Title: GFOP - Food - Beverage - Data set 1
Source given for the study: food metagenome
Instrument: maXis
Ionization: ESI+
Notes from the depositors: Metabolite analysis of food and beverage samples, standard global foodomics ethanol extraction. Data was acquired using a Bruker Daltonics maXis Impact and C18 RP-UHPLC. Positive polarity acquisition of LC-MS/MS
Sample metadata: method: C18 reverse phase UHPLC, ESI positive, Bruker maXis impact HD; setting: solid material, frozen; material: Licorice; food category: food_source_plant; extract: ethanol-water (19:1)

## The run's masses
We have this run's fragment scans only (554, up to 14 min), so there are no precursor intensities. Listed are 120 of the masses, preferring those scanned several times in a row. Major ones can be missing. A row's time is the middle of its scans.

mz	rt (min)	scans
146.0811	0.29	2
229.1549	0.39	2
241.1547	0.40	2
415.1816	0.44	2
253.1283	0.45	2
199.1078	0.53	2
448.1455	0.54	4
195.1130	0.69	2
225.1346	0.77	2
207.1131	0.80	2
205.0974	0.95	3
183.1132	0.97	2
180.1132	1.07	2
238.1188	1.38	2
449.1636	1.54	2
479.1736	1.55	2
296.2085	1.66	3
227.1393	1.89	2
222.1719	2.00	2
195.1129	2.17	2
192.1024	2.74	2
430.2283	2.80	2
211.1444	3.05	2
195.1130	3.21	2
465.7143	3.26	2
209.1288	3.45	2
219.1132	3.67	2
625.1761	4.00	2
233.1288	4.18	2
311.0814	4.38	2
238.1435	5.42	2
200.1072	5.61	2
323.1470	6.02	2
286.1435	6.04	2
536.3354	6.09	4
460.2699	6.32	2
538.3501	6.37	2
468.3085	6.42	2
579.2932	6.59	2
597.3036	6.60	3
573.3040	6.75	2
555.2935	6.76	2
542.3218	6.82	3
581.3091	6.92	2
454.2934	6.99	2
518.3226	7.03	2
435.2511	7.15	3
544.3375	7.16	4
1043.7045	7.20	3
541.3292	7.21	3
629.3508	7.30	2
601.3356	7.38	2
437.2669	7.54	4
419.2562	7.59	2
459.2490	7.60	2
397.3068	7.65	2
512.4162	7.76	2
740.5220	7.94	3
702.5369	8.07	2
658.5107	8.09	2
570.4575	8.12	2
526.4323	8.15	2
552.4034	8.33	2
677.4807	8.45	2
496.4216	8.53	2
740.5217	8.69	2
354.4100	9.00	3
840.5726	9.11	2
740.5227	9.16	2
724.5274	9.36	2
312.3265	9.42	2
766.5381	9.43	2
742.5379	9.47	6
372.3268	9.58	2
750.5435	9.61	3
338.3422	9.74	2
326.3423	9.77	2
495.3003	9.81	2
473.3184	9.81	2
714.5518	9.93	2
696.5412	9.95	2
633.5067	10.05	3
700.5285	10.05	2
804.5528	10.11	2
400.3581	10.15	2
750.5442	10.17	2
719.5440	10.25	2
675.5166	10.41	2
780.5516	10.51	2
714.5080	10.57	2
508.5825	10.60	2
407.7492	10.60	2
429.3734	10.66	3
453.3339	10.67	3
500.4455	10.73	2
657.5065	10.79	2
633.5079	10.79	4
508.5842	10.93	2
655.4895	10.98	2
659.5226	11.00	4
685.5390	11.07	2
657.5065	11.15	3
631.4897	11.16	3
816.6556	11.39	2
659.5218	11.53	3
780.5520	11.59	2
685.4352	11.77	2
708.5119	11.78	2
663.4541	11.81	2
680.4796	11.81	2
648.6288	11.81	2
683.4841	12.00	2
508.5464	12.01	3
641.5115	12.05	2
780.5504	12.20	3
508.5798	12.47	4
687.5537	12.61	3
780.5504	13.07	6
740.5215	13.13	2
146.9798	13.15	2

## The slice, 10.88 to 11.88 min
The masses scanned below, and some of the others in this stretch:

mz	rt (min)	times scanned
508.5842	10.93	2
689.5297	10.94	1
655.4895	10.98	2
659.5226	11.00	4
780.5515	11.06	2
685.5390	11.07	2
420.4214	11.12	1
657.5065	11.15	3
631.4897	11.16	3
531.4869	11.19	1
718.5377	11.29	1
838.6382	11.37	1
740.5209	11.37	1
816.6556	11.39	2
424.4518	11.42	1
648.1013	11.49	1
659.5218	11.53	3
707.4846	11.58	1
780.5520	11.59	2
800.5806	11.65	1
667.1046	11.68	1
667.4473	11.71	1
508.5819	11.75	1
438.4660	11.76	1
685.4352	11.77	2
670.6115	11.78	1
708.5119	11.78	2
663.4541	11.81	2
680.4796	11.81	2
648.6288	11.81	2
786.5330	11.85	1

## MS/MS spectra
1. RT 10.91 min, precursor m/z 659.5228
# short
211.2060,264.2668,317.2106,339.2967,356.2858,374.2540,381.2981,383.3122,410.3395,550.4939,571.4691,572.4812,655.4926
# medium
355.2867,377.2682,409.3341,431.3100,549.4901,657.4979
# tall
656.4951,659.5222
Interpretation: Ion formula probably C39H72NaO6+. This scan alone may not settle the call.

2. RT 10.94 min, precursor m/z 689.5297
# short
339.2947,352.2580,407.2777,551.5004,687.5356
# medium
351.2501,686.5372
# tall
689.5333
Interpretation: Ion formula probably C40H74NaO7+.
Fragment ions: 351.2501 = C19H36NaO4+; 689.5333 = C40H74NaO7+ precursor

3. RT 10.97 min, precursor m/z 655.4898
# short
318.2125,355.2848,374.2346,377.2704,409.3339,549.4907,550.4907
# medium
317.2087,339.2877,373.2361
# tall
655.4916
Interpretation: Ion formula probably C39H68NaO6+.
Fragment ions: 317.2087 = C18H30NaO3+; 355.2848 = C21H39O4+; 373.2361 = C23H33O4+; 655.4916 = C39H68NaO6+ precursor

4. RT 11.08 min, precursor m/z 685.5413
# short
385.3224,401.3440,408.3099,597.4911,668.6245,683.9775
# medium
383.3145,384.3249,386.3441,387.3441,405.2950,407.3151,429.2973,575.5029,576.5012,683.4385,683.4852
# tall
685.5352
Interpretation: Ion formula probably C41H74NaO6+. This scan alone may not settle the call.

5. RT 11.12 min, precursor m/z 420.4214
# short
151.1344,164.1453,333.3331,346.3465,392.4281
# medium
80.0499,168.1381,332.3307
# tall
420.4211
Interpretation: Ranked ion formulas (unconfirmed): C28H54NO+, score 0.56. Top candidate: [M+H]+ of C28H53NO. Under C28H54NO+: fragment formulas: 346.3465 C24H44N+, 332.3307 C23H42N+, 168.1381 C10H18NO+, 80.0499 C5H6N+. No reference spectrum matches.

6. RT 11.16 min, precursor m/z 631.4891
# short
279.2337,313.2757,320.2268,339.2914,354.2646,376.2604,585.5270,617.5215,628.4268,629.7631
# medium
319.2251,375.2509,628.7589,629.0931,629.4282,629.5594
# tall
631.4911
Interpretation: Ion formula probably C37H68NaO6+.

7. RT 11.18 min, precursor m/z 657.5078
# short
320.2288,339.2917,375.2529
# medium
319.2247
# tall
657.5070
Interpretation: Ion formula probably C39H70NaO6+.
Fragment ions: 319.2247 = C18H32NaO3+; 375.2529 = C23H35O4+; 657.5070 = C39H70NaO6+ precursor

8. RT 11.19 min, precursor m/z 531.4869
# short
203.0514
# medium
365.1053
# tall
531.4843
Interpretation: The ion is C32H64N2NaO2+. This ion alone may not settle the call.

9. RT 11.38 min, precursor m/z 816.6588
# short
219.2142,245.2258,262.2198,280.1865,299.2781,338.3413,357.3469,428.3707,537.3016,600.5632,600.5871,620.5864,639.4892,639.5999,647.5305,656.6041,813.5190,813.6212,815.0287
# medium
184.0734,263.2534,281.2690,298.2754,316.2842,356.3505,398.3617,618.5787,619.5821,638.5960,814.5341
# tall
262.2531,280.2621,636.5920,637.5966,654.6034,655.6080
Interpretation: Tentatively the lipid HexCer 40:1;O4 (C46H89NO10, [M+H]+).
Fragment ions: 245.2258 = C18H29+; 262.2531 = C18H32N+; 280.2621 = C18H34NO+; 316.2842 = C18H38NO3+; 356.3505 = C22H46NO2+; 398.3617 = C24H48NO3+; 618.5787 = C40H76NO3+; 619.5821 = C44H75O+; 636.5920 = C40H78NO4+; 654.6034 = C40H80NO5+

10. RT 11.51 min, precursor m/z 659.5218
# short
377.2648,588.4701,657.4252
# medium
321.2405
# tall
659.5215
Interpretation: Ion formula probably C39H72NaO6+.
Fragment ions: 321.2405 = C18H34NaO3+; 377.2648 = C21H38NaO4+; 659.5215 = C39H72NaO6+ precursor

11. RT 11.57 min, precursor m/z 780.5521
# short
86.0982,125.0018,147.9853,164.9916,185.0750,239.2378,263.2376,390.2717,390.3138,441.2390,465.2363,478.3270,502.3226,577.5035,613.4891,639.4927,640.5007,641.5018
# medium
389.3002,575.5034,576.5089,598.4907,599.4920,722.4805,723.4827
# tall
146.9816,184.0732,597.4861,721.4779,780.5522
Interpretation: Ion formula probably C42H80NNaO8P+.
Fragment ions: 146.9816 = C2H5NaO4P+; 164.9916 = C2H7NaO5P+; 575.5034 = C37H67O4+; 598.4907 = C33H70NNaO4P+; 721.4779 = C39H71NaO8P+ (C3H9N lost); 780.5522 = C42H80NNaO8P+ precursor

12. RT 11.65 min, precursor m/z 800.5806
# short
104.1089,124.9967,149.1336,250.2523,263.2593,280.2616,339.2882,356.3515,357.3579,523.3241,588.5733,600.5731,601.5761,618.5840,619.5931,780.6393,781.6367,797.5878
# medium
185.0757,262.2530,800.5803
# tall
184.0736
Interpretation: Probably PC 36:3;O, C44H82NO9P, as [M+H]+.
Fragment ions: 184.0736 = C5H15NO4P+; 262.2530 = C18H32N+; 800.5803 = C44H83NO9P+ precursor

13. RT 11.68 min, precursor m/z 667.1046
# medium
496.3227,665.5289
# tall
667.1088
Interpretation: Reads as inorganic or metal-containing ion. This scan alone may not settle the call.

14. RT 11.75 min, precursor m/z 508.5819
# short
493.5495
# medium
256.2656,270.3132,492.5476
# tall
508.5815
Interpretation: Ion formula probably C35H74N+.

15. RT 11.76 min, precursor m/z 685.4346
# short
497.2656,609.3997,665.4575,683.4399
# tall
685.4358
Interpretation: Ion formula probably C42H63NaO4P+. This ion alone may not settle the call.

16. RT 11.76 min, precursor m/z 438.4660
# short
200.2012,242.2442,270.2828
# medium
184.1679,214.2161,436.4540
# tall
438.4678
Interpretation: Ion formula probably C29H60NO+. This scan alone may not settle the call.

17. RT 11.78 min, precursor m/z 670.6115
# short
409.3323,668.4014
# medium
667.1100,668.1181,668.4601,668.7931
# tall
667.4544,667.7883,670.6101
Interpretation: The ion is C42H81NNaO3+. This ion alone may not settle the call. Much of the strong signal is not assigned to this ion.

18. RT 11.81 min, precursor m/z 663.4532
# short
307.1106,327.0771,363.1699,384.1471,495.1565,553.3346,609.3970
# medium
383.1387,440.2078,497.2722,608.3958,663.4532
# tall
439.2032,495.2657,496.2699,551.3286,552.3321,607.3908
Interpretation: Level 2: Tris(2,4-di-tert-butylphenyl)phosphate | C42H63O4P | [M+H]+ | CC(C)(C)c1ccc(OP(=O)(Oc2ccc(C(C)(C)C)cc2C(C)(C)C)Oc2ccc(C(C)(C)C)cc2C(C)(C)C)c(C(C)(C)C)c1.
Fragment ions: 327.0771 = C18H16O4P+; 383.1387 = C22H24O4P+; 439.2032 = C26H32O4P+; 495.2657 = C30H40O4P+; 551.3286 = C34H48O4P+; 607.3908 = C38H56O4P+ (C4H8 lost); 663.4532 = C42H64O4P+ precursor

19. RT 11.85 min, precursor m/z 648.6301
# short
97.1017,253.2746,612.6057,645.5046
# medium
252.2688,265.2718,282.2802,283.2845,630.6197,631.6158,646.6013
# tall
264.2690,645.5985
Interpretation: Cer 18:1;O2/24:1, C42H81NO3, [M+H]+; ceramide by its class-specific fragments.
Fragment ions: 252.2688 = C17H34N+; 264.2690 = C18H34N+; 630.6197 = C42H80NO2+ (H2O lost)

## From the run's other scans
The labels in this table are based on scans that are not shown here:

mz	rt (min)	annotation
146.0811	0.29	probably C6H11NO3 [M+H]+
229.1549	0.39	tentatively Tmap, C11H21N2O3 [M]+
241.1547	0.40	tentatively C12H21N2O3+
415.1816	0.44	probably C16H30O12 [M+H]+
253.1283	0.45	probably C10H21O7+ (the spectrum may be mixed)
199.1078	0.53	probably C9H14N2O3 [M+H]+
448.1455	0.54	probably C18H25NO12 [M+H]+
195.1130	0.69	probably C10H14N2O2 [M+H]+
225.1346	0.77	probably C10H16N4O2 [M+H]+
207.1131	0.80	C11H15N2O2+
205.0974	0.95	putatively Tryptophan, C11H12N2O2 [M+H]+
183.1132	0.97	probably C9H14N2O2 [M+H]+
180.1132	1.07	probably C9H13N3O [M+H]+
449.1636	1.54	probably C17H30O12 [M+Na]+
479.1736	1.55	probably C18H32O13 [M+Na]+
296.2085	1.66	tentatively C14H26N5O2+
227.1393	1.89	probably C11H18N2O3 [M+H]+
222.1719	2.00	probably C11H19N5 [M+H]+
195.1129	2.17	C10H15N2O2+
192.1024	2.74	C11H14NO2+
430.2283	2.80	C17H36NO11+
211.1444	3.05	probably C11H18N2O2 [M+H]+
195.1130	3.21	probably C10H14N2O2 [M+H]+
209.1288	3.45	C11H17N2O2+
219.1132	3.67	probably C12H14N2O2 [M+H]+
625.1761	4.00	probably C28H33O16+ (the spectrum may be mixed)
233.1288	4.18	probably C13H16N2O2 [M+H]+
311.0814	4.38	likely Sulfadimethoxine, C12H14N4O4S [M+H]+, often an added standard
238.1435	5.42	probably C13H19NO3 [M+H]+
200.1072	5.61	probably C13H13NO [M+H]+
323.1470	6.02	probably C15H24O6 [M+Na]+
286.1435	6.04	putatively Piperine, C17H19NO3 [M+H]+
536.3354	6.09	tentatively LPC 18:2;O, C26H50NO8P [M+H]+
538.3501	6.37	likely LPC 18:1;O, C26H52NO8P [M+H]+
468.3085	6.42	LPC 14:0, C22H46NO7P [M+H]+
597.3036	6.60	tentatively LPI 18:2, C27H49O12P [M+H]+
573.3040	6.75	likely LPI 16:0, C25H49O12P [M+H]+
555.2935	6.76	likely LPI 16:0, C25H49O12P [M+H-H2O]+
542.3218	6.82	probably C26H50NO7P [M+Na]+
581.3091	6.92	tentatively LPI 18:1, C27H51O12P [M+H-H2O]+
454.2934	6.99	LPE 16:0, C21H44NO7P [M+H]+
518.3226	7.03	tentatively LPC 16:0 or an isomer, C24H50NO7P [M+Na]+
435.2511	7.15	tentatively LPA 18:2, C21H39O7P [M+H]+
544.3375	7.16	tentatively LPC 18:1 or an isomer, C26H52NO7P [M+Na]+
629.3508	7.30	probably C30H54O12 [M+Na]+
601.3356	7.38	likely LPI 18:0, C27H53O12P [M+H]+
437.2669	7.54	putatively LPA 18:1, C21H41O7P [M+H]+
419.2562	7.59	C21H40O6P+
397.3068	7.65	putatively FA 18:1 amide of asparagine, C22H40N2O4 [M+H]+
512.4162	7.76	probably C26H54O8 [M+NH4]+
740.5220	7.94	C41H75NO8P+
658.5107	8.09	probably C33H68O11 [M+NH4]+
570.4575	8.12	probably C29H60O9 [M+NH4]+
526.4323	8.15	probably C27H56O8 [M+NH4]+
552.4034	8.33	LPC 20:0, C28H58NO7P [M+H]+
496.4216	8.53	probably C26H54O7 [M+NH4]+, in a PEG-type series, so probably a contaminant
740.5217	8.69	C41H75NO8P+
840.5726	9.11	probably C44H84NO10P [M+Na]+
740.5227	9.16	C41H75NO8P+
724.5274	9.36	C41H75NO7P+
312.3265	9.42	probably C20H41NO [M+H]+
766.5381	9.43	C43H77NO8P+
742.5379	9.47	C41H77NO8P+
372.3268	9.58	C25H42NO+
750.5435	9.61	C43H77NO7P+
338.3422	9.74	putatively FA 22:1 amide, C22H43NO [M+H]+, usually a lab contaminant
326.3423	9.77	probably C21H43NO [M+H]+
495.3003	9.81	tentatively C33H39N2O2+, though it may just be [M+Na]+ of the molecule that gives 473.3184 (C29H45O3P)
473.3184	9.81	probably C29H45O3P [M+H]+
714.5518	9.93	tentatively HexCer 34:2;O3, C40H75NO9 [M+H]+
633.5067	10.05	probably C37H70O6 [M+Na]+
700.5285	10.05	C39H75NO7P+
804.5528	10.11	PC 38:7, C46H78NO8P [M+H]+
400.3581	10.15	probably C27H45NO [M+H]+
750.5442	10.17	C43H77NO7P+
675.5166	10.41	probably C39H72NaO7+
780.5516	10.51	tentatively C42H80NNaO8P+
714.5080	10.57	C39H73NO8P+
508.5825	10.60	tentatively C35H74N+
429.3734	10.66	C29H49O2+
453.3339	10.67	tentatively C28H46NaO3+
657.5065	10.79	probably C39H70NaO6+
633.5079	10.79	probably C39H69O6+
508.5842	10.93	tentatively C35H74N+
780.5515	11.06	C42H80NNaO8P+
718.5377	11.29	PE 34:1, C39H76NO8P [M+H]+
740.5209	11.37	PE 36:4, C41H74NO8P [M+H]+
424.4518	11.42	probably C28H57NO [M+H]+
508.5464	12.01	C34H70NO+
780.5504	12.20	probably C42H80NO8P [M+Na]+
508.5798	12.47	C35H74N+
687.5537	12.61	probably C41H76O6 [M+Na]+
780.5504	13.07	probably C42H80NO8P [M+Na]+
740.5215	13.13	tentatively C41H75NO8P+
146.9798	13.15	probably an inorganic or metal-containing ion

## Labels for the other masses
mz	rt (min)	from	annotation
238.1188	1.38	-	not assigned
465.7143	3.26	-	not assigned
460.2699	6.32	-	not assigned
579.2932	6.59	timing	probably [M+H-H2O]+ of the molecule that gives 597.3036 (tentatively LPI 18:2)
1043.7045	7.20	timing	probably [2M+H]+ of the molecule that gives 544.3375 (tentatively LPC 18:1 or an isomer)
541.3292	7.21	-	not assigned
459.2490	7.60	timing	probably [M+Na]+ of the molecule that gives 437.2669 (putatively LPA 18:1)
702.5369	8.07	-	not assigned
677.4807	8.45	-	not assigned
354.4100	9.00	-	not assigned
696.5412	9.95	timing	probably [M+H-H2O]+ of the molecule that gives 714.5518 (tentatively HexCer 34:2;O3)
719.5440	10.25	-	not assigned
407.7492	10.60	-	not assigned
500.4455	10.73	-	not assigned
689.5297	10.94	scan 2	tentatively C40H74NaO7+
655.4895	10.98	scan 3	tentatively C39H68NaO6+
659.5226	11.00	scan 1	tentatively C39H72NaO6+
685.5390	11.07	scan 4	tentatively C41H74NaO6+
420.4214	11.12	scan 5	not assigned
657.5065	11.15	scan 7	tentatively C39H70NaO6+
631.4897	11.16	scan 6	tentatively C37H68NaO6+
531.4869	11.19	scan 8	probably C32H64N2NaO2+
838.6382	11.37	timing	probably [M+Na]+ of the molecule that gives 816.6556 (tentatively HexCer 40:1;O4)
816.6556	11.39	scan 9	tentatively HexCer 40:1;O4, C46H89NO10 [M+H]+
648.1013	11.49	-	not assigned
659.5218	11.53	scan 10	tentatively C39H72NaO6+
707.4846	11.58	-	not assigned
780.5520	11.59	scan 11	tentatively C42H80NNaO8P+
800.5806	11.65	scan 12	likely PC 36:3;O, C44H82NO9P [M+H]+
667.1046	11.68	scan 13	probably an inorganic or metal-containing ion
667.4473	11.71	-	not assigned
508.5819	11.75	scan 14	tentatively C35H74N+
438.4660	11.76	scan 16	tentatively C29H60NO+
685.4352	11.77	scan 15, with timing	probably [M+Na]+ of the molecule that gives 663.4541 (putatively Tris(2,4-di-tert-butylphenyl)phosphate), usually a lab contaminant
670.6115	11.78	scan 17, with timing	probably [M+Na]+ of the molecule that gives 648.6288 (Cer 18:1;O2/24:1)
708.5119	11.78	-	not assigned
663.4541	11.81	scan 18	putatively Tris(2,4-di-tert-butylphenyl)phosphate, C42H63O4P [M+H]+, usually a lab contaminant
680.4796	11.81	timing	probably [M+NH4]+ of the molecule that gives 663.4541 (putatively Tris(2,4-di-tert-butylphenyl)phosphate), usually a lab contaminant
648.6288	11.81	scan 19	Cer 18:1;O2/24:1, C42H81NO3 [M+H]+
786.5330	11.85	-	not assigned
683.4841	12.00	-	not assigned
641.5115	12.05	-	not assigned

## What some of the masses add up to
- At 6.60 min, 2 masses probably come from one molecule, tentatively LPI 18:2 (C27H49O12P): 597.3036 [M+H]+ and 579.2932 [M+H-H2O]+.
- At 7.16 min, 2 masses probably come from one molecule, tentatively LPC 18:1 or an isomer (C26H52NO7P): 544.3375 [M+Na]+ and 1043.7045 [2M+H]+.
- At 7.54 min, 2 masses probably come from one molecule, putatively LPA 18:1 (C21H41O7P): 437.2669 [M+H]+ and 459.2490 [M+Na]+.
- At 9.93 min, 2 masses probably come from one molecule, tentatively HexCer 34:2;O3 (C40H75NO9): 714.5518 [M+H]+ and 696.5412 [M+H-H2O]+.
- At 11.39 min, 2 masses probably come from one molecule, tentatively HexCer 40:1;O4 (C46H89NO10): 816.6556 [M+H]+ and 838.6382 [M+Na]+.
- At 11.81 min, 3 masses probably come from one molecule, putatively Tris(2,4-di-tert-butylphenyl)phosphate (C42H63O4P), usually a lab contaminant: 663.4541 [M+H]+, 685.4352 [M+Na]+ and 680.4796 [M+NH4]+.
- At 11.81 min, 2 masses probably come from one molecule, Cer 18:1;O2/24:1 (C42H81NO3): 648.6288 [M+H]+ and 670.6115 [M+Na]+.